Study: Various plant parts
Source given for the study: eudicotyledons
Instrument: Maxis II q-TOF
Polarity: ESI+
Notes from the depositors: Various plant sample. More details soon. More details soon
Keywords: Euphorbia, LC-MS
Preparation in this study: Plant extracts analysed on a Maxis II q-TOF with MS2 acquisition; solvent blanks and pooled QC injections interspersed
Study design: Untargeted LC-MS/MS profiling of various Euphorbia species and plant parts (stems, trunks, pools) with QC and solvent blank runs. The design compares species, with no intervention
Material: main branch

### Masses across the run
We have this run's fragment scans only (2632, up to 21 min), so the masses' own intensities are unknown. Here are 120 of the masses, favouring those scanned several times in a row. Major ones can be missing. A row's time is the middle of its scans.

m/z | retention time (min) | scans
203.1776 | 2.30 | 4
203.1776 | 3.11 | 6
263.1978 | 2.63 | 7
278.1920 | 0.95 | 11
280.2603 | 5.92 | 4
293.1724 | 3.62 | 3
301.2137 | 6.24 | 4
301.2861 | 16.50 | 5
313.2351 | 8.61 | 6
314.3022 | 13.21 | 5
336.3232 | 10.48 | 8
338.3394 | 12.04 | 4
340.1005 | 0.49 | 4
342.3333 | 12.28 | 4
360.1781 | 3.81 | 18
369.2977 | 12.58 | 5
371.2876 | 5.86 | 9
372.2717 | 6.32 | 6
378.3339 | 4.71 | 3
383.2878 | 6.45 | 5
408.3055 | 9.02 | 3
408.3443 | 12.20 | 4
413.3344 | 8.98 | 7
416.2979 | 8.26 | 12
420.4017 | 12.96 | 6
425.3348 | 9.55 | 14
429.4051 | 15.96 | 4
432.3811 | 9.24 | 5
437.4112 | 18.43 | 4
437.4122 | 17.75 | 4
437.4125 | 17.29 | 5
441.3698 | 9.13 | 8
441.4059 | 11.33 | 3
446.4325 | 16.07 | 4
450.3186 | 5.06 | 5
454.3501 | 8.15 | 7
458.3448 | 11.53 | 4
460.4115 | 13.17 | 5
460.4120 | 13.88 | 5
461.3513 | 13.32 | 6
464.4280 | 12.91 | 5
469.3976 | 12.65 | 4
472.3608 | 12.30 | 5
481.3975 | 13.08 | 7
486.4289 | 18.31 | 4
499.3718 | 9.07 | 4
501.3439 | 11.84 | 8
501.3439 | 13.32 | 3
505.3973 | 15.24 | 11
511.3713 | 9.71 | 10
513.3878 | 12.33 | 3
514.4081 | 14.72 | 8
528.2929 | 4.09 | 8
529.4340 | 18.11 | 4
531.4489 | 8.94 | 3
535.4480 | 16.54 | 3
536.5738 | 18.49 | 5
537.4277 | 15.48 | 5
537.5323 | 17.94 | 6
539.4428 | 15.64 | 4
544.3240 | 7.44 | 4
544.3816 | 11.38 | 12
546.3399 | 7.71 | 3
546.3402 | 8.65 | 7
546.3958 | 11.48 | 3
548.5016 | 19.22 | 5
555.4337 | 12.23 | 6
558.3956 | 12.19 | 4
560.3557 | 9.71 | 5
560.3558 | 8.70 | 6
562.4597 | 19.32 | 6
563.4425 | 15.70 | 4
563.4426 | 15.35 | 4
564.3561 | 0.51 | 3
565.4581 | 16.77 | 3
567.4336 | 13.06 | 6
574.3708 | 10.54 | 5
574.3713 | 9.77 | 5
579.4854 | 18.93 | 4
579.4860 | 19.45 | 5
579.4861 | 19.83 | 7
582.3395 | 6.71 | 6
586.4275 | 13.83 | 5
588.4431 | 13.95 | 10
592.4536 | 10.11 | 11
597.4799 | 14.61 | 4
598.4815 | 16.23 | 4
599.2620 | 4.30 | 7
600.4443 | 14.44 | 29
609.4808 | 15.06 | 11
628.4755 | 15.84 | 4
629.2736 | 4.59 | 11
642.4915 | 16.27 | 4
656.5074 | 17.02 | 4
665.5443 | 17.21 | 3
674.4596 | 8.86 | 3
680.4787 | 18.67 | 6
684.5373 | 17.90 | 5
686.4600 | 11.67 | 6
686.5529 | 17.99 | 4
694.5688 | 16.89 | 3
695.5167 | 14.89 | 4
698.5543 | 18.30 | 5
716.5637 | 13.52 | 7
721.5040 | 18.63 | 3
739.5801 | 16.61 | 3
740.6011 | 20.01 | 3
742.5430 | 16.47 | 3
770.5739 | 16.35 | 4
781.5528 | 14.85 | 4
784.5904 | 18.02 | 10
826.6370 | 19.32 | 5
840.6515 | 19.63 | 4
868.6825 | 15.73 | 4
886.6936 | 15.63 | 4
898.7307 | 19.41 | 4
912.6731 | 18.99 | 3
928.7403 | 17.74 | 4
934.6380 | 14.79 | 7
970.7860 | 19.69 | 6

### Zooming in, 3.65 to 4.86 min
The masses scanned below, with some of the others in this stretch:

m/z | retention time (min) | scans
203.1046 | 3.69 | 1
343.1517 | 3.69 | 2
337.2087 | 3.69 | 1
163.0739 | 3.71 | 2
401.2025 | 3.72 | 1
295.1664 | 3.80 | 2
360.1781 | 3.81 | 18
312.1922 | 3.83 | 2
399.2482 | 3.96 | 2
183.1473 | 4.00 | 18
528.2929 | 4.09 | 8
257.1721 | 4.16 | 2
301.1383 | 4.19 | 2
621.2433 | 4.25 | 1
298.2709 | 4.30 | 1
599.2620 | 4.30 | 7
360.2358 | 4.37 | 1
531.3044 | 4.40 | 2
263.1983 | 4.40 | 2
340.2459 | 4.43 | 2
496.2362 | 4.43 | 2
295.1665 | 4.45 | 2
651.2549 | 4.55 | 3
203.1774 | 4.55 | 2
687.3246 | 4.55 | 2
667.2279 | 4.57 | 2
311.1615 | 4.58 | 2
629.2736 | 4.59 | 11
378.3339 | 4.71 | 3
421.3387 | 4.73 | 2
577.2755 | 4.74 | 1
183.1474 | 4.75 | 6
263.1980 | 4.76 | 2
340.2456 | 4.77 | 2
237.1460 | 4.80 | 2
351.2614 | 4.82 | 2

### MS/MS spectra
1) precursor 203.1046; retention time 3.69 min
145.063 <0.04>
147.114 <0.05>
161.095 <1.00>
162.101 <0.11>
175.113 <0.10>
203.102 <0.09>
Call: The ion is C13H15O2+. (p = 0.98).
Peaks: m/z 145.063 C10H9O+ (loss of C3H6O); m/z 161.095 C11H13O+ (loss of C2H2O); m/z 175.113 C12H15O+ (loss of CO)

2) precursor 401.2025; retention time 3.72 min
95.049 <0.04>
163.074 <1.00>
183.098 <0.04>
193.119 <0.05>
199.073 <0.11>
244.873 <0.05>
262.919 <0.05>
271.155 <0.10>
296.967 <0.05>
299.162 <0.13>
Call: Ion formula probably C22H29N2O5+. This ion alone may not settle the call. (p = 0.71).
Peaks: m/z 95.049 C6H7O+; m/z 163.074 C10H11O2+; m/z 183.098 C5H15N2O5+; m/z 193.119 C7H17N2O4+; m/z 271.155 C14H23O5+

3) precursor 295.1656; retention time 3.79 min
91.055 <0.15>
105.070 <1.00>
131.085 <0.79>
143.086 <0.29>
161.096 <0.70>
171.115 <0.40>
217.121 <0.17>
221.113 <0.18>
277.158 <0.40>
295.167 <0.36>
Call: Ion formula probably C20H23O2+. This scan alone may not settle the call. (p = 0.80).
Peaks: m/z 91.055 C7H7+; m/z 105.070 C8H9+; m/z 131.085 C10H11+; m/z 143.086 C11H11+; m/z 161.096 C11H13O+; m/z 171.115 C13H15+; m/z 217.121 C14H17O2+ (loss of C6H6); m/z 277.158 C20H21O+ (loss of H2O); m/z 295.167 precursor

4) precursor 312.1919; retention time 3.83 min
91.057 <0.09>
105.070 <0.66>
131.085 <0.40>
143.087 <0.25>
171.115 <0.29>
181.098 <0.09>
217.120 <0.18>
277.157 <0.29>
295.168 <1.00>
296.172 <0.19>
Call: Formula C15H25N3O4 ([M+H]+), rings plus double bonds: 5. No structure assigned.
Peaks: m/z 105.070 C8H9+; m/z 131.085 C10H11+; m/z 143.087 C11H11+; m/z 171.115 C13H15+; m/z 181.098 C9H13N2O2+; m/z 277.157 C15H21N2O3+ (loss of H2O + NH3); m/z 295.168 C15H23N2O4+ (loss of NH3)

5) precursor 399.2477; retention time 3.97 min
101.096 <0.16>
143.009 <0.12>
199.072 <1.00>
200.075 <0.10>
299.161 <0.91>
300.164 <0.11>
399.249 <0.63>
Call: C18H39O7P, seen as [M+H]+. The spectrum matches Tri(butoxyethyl)phosphate, CCCCOCCOP(=O)(OCCOCCCC)OCCOCCCC (MSI level 2). Belongs to Organic acids and derivatives > Organic phosphoric acids and derivatives.
Peaks: m/z 101.096 C6H13O+ from *CCOCCCC; m/z 143.009 C2H8O5P+; m/z 199.072 C6H16O5P+; m/z 299.161 C12H28O6P+ from *OP(=O)(OCCOCCCC)OCCOCCCC; m/z 399.249 precursor

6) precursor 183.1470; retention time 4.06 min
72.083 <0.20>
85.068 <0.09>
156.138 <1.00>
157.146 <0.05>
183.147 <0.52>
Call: C10H19N2O+; most likely C10H18N2O as [M+H]+. No structure assigned. This scan alone may not settle the call. (p = 0.92).
Peaks: m/z 156.138 C9H18NO+ (loss of HCN); m/z 183.147 precursor
Chance of each structure: N-(1-cyano-2-methylpropyl)-3-methylbutanamide, CC(C)CC(=O)NC(C#N)C(C)C as [M+H]+: 7%; Valrocemide, CCCC(CCC)C(=O)NCC(N)=O as [M+H-H2O]+: 4%; N-(1-cyano-2-methylpropyl)-2,2-dimethylpropanamide, CC(C)C(C#N)NC(=O)C(C)(C)C as [M+H]+: 3%; not listed: 86%

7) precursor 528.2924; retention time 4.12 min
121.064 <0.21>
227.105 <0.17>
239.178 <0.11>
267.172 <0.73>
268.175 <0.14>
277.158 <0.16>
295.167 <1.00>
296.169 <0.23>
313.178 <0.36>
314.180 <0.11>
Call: C30H42NO7+; most likely C30H38O7 as [M+NH4]+. No structure assigned. (p = 0.95).
Peaks: m/z 121.064 C8H9O+; m/z 227.105 C15H15O2+; m/z 239.178 C18H23+; m/z 267.172 C19H23O+; m/z 277.158 C20H21O+; m/z 295.167 C20H23O2+; m/z 313.178 C20H25O3+

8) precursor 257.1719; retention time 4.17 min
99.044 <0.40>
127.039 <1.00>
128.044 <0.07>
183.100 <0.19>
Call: C14H25O4+; most likely C14H24O4 as [M+H]+. No structure assigned. (p = 0.98).
Peaks: m/z 99.044 C5H7O2+; m/z 127.039 C6H7O3+; m/z 183.100 C10H15O3+ (loss of C4H10O)

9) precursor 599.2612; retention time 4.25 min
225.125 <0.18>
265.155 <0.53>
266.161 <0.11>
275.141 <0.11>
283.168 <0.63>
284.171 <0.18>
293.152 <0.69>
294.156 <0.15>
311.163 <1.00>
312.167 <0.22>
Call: [M+H]+ of C36H38O8; a weak lead is Tinyatoxin, C=C(C)C12CC(C)C34OC(Cc5ccccc5)(OC1C3C=C(COC(=O)Cc1ccc(O)cc1)CC1(O)C(=O)C(C)=CC14)O2 or something close to it. (p = 0.50). Likely class: Prenol lipids.
Peaks: m/z 225.125 C16H17O+; m/z 265.155 C19H21O+; m/z 275.141 C20H19O+; m/z 283.168 C19H23O2+; m/z 293.152 C20H21O2+; m/z 311.163 C20H23O3+
Chance of each structure for C36H38O8 [M+H]+: Tinyatoxin, C=C(C)C12CC(C)C34OC(Cc5ccccc5)(OC1C3C=C(COC(=O)Cc1ccc(O)cc1)CC1(O)C(=O)C(C)=CC14)O2: 34%; C=C(C)C12CC(C)C34OC(Cc5ccccc5)(O1)OC3(C=C(COC(=O)Cc1ccc(O)cc1)CC1(O)C(=O)C(C)=CC14)C2: 6%; not listed: 60%

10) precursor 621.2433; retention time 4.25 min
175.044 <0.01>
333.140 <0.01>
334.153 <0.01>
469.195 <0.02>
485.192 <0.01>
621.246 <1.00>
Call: Elutes with scan 9, and the two masses fit one molecule, C36H38O8, as [M+H]+ there and [M+Na]+ here. That would make the ion C36H38NaO8+.

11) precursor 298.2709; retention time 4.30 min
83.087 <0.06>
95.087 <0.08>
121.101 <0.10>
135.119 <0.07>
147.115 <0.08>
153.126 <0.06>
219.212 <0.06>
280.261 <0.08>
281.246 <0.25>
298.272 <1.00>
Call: Ion formula probably C18H36NO2+. (p = 0.59).
Peaks: m/z 83.087 C6H11+; m/z 121.101 C9H13+; m/z 153.126 C10H17O+; m/z 219.212 C16H27+; m/z 280.261 C18H34NO+ (loss of H2O); m/z 281.246 C18H33O2+ (loss of NH3); m/z 298.272 precursor

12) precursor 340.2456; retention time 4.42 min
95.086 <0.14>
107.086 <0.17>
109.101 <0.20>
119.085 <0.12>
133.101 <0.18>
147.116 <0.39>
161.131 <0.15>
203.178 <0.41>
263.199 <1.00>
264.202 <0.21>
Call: C19H34NO4+; most likely C19H30O4 as [M+NH4]+. No structure assigned. (p = 0.97).
Peaks: m/z 95.086 C7H11+; m/z 107.086 C8H11+; m/z 109.101 C8H13+; m/z 119.085 C9H11+; m/z 133.101 C10H13+; m/z 147.116 C11H15+; m/z 161.131 C12H17+; m/z 203.178 C15H23+; m/z 263.199 C17H27O2+ (loss of C2H7NO2)

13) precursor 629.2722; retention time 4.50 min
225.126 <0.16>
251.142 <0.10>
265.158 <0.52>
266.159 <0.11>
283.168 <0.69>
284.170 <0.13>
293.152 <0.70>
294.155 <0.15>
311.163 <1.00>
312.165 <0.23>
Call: C37H40O9, [M+H]+: Resiniferatoxin or an isomer (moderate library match). C=C(C)C12CC(C)C34OC(Cc5ccccc5)(OC1C3C=C(COC(=O)Cc1ccc(O)c(OC)c1)CC1(O)C(=O)C(C)=CC14)O2.
Peaks: m/z 225.126 C16H17O+; m/z 251.142 C18H19O+; m/z 265.158 C19H21O+; m/z 283.168 C19H23O2+; m/z 293.152 C20H21O2+; m/z 311.163 C20H23O3+

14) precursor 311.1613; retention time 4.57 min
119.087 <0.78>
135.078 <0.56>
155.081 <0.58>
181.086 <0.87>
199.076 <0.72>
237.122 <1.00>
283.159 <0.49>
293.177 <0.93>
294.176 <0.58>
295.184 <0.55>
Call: Ion formula probably C20H23O3+. This scan alone may not settle the call. Some main peaks are unassigned, so the spectrum may be mixed.

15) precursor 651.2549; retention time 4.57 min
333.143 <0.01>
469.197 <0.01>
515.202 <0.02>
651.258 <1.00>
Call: Elutes with scan 13, and the two masses fit one molecule, C37H40O9, as [M+H]+ there and [M+Na]+ here. Tentatively Resiniferatoxin, C=C(C)C12CC(C)C34OC(Cc5ccccc5)(OC1C3C=C(COC(=O)Cc1ccc(O)c(OC)c1)CC1(O)C(=O)C(C)=CC14)O2 (C37H40O9, [M+Na]+). (p = 0.51). Likely class: Prenol lipids.
Peaks: m/z 333.143 C20H22NaO3+; m/z 651.258 precursor
Chance of each structure for C37H40O9 [M+Na]+: Resiniferatoxin, C=C(C)C12CC(C)C34OC(Cc5ccccc5)(OC1C3C=C(COC(=O)Cc1ccc(O)c(OC)c1)CC1(O)C(=O)C(C)=CC14)O2: 51%; C=C(C)C12CC(C)C34OC(Cc5ccccc5)(OC1C3C=C(COC(=O)Cc1cc(O)cc(OC)c1)CC1(O)C(=O)C(C)=CC14)O2: 17%; C=C(C)C12CC(C)C34OC(Cc5ccccc5)(OC1C3C=C(COC(=O)Cc1ccc(O)cc1OC)CC1(O)C(=O)C(C)=CC14)O2: 11%; C=C(C)C1C(OC(=O)Cc2ccccc2)=CC(C)C2(O)C1C=C(COC(=O)Cc1ccc(O)c(OC)c1)CC1(O)C(=O)C(C)=CC12: 8%; C=C(C)C12CC(C)C34OC(Cc5ccccc5)(OC1C3C=C(COC(=O)Cc1ccc(O)c(CO)c1)CC1(O)C(=O)C(C)=CC14)O2: 4%; not listed: 9%

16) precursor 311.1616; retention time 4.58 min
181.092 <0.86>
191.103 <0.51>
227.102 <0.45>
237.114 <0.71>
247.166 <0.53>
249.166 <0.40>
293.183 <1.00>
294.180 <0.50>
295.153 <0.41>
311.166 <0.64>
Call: Ion formula probably C20H23O3+. This scan alone may not settle the call. Some main peaks are unassigned, so the spectrum may be mixed.

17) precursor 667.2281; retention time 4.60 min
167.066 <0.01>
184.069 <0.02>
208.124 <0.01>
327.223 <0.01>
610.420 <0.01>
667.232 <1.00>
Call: Appears at about the same time as scan 13, and together they fit one molecule, C37H40O9, as [M+H]+ there and [M+K]+ here. The ion is then C37H40KO9+.

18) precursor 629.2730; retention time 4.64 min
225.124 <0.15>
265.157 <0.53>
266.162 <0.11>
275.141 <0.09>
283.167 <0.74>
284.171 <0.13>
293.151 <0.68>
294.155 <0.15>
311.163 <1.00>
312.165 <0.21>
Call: [M+H]+ of C37H40O9; a weak lead is Resiniferatoxin, C=C(C)C12CC(C)C34OC(Cc5ccccc5)(OC1C3C=C(COC(=O)Cc1ccc(O)c(OC)c1)CC1(O)C(=O)C(C)=CC14)O2 or something close to it. (p = 0.69). Likely class: Prenol lipids.
Peaks: m/z 225.124 C16H17O+; m/z 265.157 C19H21O+; m/z 275.141 C20H19O+; m/z 283.167 C19H23O2+; m/z 293.151 C20H21O2+; m/z 311.163 C20H23O3+
Chance of each structure: Resiniferatoxin, C=C(C)C12CC(C)C34OC(Cc5ccccc5)(OC1C3C=C(COC(=O)Cc1ccc(O)c(OC)c1)CC1(O)C(=O)C(C)=CC14)O2 as [M+H]+: 15%; C=C(C)C1(O)CC(C)C2(O)C(C=C(COC(=O)Cc3ccc(O)c(OC)c3)CC3(O)C(=O)C(C)=CC32)C1OC(=O)Cc1ccccc1 as [M+H-H2O]+: 10%; Proresiniferatoxin, C=C(C)C1(O)CC(C)C2(O)C(C=C(COC(=O)Cc3cc(O)cc(OC)c3)CC3(O)C(=O)C(C)=CC32)C1OC(=O)Cc1ccccc1 as [M+H-H2O]+: 4%; C=C(C)C1C(OC(=O)Cc2ccccc2)=CC(C)C2(O)C1C=C(COC(=O)Cc1ccc(O)c(OC)c1)CC1(O)C(=O)C(C)=CC12 as [M+H]+: 3%; not listed: 68%

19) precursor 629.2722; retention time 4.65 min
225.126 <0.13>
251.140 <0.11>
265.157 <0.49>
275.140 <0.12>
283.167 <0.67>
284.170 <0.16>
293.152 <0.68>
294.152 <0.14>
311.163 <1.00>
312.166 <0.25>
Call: C37H40O9, [M+H]+: Resiniferatoxin or an isomer (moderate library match). C=C(C)C12CC(C)C34OC(Cc5ccccc5)(OC1C3C=C(COC(=O)Cc1ccc(O)c(OC)c1)CC1(O)C(=O)C(C)=CC14)O2. Class: Lipids and lipid-like molecules > Prenol lipids.
Peaks: m/z 225.126 C16H17O+; m/z 251.140 C18H19O+; m/z 265.157 C19H21O+; m/z 275.140 C20H19O+; m/z 283.167 C19H23O2+; m/z 293.152 C20H21O2+; m/z 311.163 C20H23O3+

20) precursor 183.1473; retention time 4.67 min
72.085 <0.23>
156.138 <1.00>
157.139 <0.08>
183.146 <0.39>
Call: C10H19N2O+; most likely C10H18N2O as [M+H]+. No structure assigned. (p = 0.97).
Peaks: m/z 156.138 C9H18NO+ (loss of HCN)
Chance of each structure: N-(1-cyano-2-methylpropyl)-3-methylbutanamide, CC(C)CC(=O)NC(C#N)C(C)C as [M+H]+: 8%; Valrocemide, CCCC(CCC)C(=O)NCC(N)=O as [M+H-H2O]+: 4%; N-(1-cyano-2-methylpropyl)-2,2-dimethylpropanamide, CC(C)C(C#N)NC(=O)C(C)(C)C as [M+H]+: 4%; not listed: 84%

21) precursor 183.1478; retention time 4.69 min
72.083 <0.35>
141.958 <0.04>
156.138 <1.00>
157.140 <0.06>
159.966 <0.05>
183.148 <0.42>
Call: C10H19N2O+; most likely C10H18N2O as [M+H]+. No structure assigned. (p = 0.98).
Peaks: m/z 156.138 C9H18NO+ (loss of HCN); m/z 183.148 precursor
Chance of each structure: N-(1-cyano-2-methylpropyl)-3-methylbutanamide, CC(C)CC(=O)NC(C#N)C(C)C as [M+H]+: 8%; Valrocemide, CCCC(CCC)C(=O)NCC(N)=O as [M+H-H2O]+: 4%; N-(1-cyano-2-methylpropyl)-2,2-dimethylpropanamide, CC(C)C(C#N)NC(=O)C(C)(C)C as [M+H]+: 4%; not listed: 84%

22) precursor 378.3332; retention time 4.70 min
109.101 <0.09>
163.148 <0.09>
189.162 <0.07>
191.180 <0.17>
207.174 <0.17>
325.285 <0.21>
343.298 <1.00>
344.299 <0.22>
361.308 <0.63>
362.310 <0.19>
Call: C24H44NO2+; most likely C24H40O2 as [M+NH4]+. No structure assigned. (p = 0.97). Likely class: Steroids and steroid derivatives.
Peaks: m/z 109.101 C8H13+; m/z 163.148 C12H19+; m/z 189.162 C14H21+; m/z 191.180 C14H23+; m/z 207.174 C14H23O+; m/z 325.285 C24H37+ (loss of 2 H2O + NH3); m/z 343.298 C24H39O+ (loss of H2O + NH3); m/z 361.308 C24H41O2+ (loss of NH3)
Chance of each structure for C24H40O2 [M+NH4]+: Aglaiabbreviatin C, CC(=O)C1CCC2(C)C1CCC1C3(C)CCC(O)C(C)(C)C3CCC12C: 14%; not listed: 86%

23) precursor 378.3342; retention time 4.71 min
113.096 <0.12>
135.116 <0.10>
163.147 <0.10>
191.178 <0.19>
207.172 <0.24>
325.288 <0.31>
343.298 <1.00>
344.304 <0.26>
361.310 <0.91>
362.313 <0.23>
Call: C24H44NO2+; most likely C24H40O2 as [M+NH4]+. No structure assigned. (p = 0.97). Likely class: Steroids and steroid derivatives.
Peaks: m/z 113.096 C7H13O+; m/z 135.116 C10H15+; m/z 163.147 C12H19+; m/z 191.178 C14H23+; m/z 207.172 C14H23O+; m/z 325.288 C24H37+ (loss of 2 H2O + NH3); m/z 343.298 C24H39O+ (loss of H2O + NH3); m/z 361.310 C24H41O2+ (loss of NH3)
Chance of each structure for C24H40O2 [M+NH4]+: Aglaiabbreviatin C, CC(=O)C1CCC2(C)C1CCC1C3(C)CCC(O)C(C)(C)C3CCC12C: 14%; not listed: 86%

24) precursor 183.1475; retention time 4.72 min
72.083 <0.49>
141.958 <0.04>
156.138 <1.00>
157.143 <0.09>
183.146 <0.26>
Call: C10H19N2O+; most likely C10H18N2O as [M+H]+. No structure assigned. (p = 0.97).
Peaks: m/z 156.138 C9H18NO+ (loss of HCN)
Chance of each structure: N-(1-cyano-2-methylpropyl)-3-methylbutanamide, CC(C)CC(=O)NC(C#N)C(C)C as [M+H]+: 8%; Valrocemide, CCCC(CCC)C(=O)NCC(N)=O as [M+H-H2O]+: 4%; N-(1-cyano-2-methylpropyl)-2,2-dimethylpropanamide, CC(C)C(C#N)NC(=O)C(C)(C)C as [M+H]+: 4%; not listed: 84%

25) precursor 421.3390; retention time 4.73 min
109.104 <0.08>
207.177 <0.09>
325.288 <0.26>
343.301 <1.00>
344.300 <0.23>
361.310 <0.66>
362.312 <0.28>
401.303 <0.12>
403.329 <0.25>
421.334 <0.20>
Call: Losses from the precursor: H2O to 403.329. Ranked ion formulas (unconfirmed): C25H45N2O3+ 0.61. The first would be C25H44N2O3 as [M+H]+. If C25H45N2O3+: peaks explained: 403.329 C25H43N2O2+, 361.310 C24H41O2+, 343.301 C24H39O+, 325.288 C24H37+.

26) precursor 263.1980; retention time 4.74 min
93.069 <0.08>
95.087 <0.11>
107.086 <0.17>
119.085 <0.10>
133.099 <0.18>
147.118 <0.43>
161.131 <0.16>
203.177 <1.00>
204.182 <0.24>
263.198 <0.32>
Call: The ion is C17H27O2+. (p = 0.96).
Peaks: m/z 93.069 C7H9+; m/z 95.087 C7H11+; m/z 107.086 C8H11+; m/z 119.085 C9H11+; m/z 133.099 C10H13+; m/z 147.118 C11H15+; m/z 161.131 C12H17+; m/z 203.177 C15H23+ (loss of C2H4O2); m/z 263.198 precursor

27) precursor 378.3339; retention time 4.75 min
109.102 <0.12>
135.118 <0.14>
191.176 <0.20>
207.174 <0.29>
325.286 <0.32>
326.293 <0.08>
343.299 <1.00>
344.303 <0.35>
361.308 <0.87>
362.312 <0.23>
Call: C24H44NO2+; most likely C24H40O2 as [M+NH4]+. No structure assigned. (p = 0.96).
Peaks: m/z 109.102 C8H13+; m/z 135.118 C10H15+; m/z 207.174 C14H23O+; m/z 325.286 C24H37+ (loss of 2 H2O + NH3); m/z 343.299 C24H39O+ (loss of H2O + NH3); m/z 361.308 C24H41O2+ (loss of NH3)
Chance of each structure for C24H40O2 [M+NH4]+: Aglaiabbreviatin C, CC(=O)C1CCC2(C)C1CCC1C3(C)CCC(O)C(C)(C)C3CCC12C: 14%; not listed: 86%

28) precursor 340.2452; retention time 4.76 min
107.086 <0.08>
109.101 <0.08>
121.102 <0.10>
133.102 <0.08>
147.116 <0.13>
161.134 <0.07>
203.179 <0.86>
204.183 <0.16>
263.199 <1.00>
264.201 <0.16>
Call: C19H34NO4+; most likely C19H30O4 as [M+NH4]+. No structure assigned. (p = 0.97).
Peaks: m/z 107.086 C8H11+; m/z 109.101 C8H13+; m/z 121.102 C9H13+; m/z 133.102 C10H13+; m/z 147.116 C11H15+; m/z 161.134 C12H17+; m/z 203.179 C15H23+; m/z 263.199 C17H27O2+ (loss of C2H7NO2)

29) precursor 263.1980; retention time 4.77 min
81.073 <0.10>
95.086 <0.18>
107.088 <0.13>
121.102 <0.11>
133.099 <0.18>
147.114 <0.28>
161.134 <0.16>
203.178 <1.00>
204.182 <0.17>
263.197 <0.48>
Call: The ion is C17H27O2+. (p = 0.96).
Peaks: m/z 95.086 C7H11+; m/z 121.102 C9H13+; m/z 161.134 C12H17+; m/z 203.178 C15H23+ (loss of C2H4O2); m/z 263.197 precursor

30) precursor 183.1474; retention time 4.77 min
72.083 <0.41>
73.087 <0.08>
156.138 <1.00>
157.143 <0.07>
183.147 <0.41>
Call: C10H19N2O+; most likely C10H18N2O as [M+H]+. No structure assigned. This scan alone may not settle the call. (p = 0.92).
Peaks: m/z 156.138 C9H18NO+ (loss of HCN); m/z 183.147 precursor
Chance of each structure: N-(1-cyano-2-methylpropyl)-3-methylbutanamide, CC(C)CC(=O)NC(C#N)C(C)C as [M+H]+: 7%; Valrocemide, CCCC(CCC)C(=O)NCC(N)=O as [M+H-H2O]+: 4%; N-(1-cyano-2-methylpropyl)-2,2-dimethylpropanamide, CC(C)C(C#N)NC(=O)C(C)(C)C as [M+H]+: 3%; not listed: 86%

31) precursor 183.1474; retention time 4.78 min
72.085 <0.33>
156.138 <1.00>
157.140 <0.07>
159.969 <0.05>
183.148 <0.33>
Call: C10H19N2O+; most likely C10H18N2O as [M+H]+. No structure assigned. (p = 0.97).
Peaks: m/z 156.138 C9H18NO+ (loss of HCN); m/z 183.148 precursor
Chance of each structure: N-(1-cyano-2-methylpropyl)-3-methylbutanamide, CC(C)CC(=O)NC(C#N)C(C)C as [M+H]+: 8%; Valrocemide, CCCC(CCC)C(=O)NCC(N)=O as [M+H-H2O]+: 4%; N-(1-cyano-2-methylpropyl)-2,2-dimethylpropanamide, CC(C)C(C#N)NC(=O)C(C)(C)C as [M+H]+: 4%; not listed: 84%

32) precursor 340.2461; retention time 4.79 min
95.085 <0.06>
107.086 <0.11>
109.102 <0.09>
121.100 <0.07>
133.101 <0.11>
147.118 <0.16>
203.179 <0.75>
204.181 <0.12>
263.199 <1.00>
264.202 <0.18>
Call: C19H34NO4+; most likely C19H30O4 as [M+NH4]+. No structure assigned. (p = 0.97).
Peaks: m/z 95.085 C7H11+; m/z 107.086 C8H11+; m/z 109.102 C8H13+; m/z 121.100 C9H13+; m/z 133.101 C10H13+; m/z 203.179 C15H23+; m/z 263.199 C17H27O2+ (loss of C2H7NO2)

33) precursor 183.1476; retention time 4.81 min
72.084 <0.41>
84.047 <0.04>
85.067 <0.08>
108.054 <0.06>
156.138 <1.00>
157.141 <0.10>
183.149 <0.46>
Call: C10H19N2O+; most likely C10H18N2O as [M+H]+. No structure assigned. This scan alone may not settle the call. (p = 0.88).
Peaks: m/z 156.138 C9H18NO+ (loss of HCN); m/z 183.149 precursor

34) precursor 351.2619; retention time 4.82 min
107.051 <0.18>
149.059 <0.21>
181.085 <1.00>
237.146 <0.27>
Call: Ranked ion formulas (unconfirmed): C20H35N2O3+ 0.11.

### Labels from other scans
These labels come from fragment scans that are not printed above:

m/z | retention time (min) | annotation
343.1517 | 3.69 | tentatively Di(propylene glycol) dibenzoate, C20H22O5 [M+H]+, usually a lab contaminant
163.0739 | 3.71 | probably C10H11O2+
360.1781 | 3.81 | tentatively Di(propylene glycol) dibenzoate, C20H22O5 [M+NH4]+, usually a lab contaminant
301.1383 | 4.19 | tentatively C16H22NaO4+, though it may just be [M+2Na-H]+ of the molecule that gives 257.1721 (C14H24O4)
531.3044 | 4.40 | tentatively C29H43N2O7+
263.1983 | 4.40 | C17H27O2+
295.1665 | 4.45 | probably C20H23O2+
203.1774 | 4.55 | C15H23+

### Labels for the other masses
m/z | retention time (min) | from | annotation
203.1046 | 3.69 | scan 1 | C13H15O2+
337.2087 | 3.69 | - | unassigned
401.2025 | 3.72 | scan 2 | tentatively C22H29N2O5+
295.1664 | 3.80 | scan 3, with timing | tentatively C20H23O2+, though it may just be [M+H-NH3]+ of the molecule that gives 312.1922 (C15H25N3O4)
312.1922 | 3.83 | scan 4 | probably C15H25N3O4 [M+H]+
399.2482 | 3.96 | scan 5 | putatively Tri(butoxyethyl)phosphate, C18H39O7P [M+H]+, usually a lab contaminant
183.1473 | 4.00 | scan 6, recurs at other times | probably C10H18N2O [M+H]+ (perhaps background, or a peak's tail)
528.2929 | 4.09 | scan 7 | probably C30H38O7 [M+NH4]+
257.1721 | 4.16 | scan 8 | probably C14H24O4 [M+H]+
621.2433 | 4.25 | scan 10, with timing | probably [M+Na]+ of the molecule that gives 599.2620 (tentatively Tinyatoxin or an isomer)
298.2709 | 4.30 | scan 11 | tentatively C18H36NO2+
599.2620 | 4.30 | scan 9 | tentatively Tinyatoxin or an isomer, C36H38O8 [M+H]+
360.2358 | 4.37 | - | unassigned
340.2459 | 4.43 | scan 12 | probably C19H30O4 [M+NH4]+
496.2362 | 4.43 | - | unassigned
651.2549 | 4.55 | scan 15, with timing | probably [M+Na]+ of the molecule that gives 629.2736 (tentatively Resiniferatoxin or an isomer)
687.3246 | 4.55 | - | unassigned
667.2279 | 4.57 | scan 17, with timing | probably [M+K]+ of the molecule that gives 629.2736 (tentatively Resiniferatoxin or an isomer)
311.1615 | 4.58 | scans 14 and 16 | tentatively C20H23O3+ (the spectrum may be mixed)
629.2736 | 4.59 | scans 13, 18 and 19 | tentatively Resiniferatoxin or an isomer, C37H40O9 [M+H]+
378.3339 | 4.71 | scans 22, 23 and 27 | probably C24H40O2 [M+NH4]+
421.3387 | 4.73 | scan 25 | unassigned
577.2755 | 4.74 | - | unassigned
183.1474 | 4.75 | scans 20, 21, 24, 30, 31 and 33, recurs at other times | probably C10H18N2O [M+H]+ (perhaps background, or a peak's tail)
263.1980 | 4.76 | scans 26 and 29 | C17H27O2+
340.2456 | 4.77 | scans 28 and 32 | probably C19H30O4 [M+NH4]+
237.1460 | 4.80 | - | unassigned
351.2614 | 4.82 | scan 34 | unassigned

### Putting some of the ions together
- At 4.30 min, 2 masses probably come from one molecule, tentatively Tinyatoxin or an isomer (C36H38O8): 599.2620 [M+H]+ and 621.2433 [M+Na]+.
- At 4.59 min, 3 masses probably come from one molecule, tentatively Resiniferatoxin or an isomer (C37H40O9): 629.2736 [M+H]+, 651.2549 [M+Na]+ and 667.2279 [M+K]+.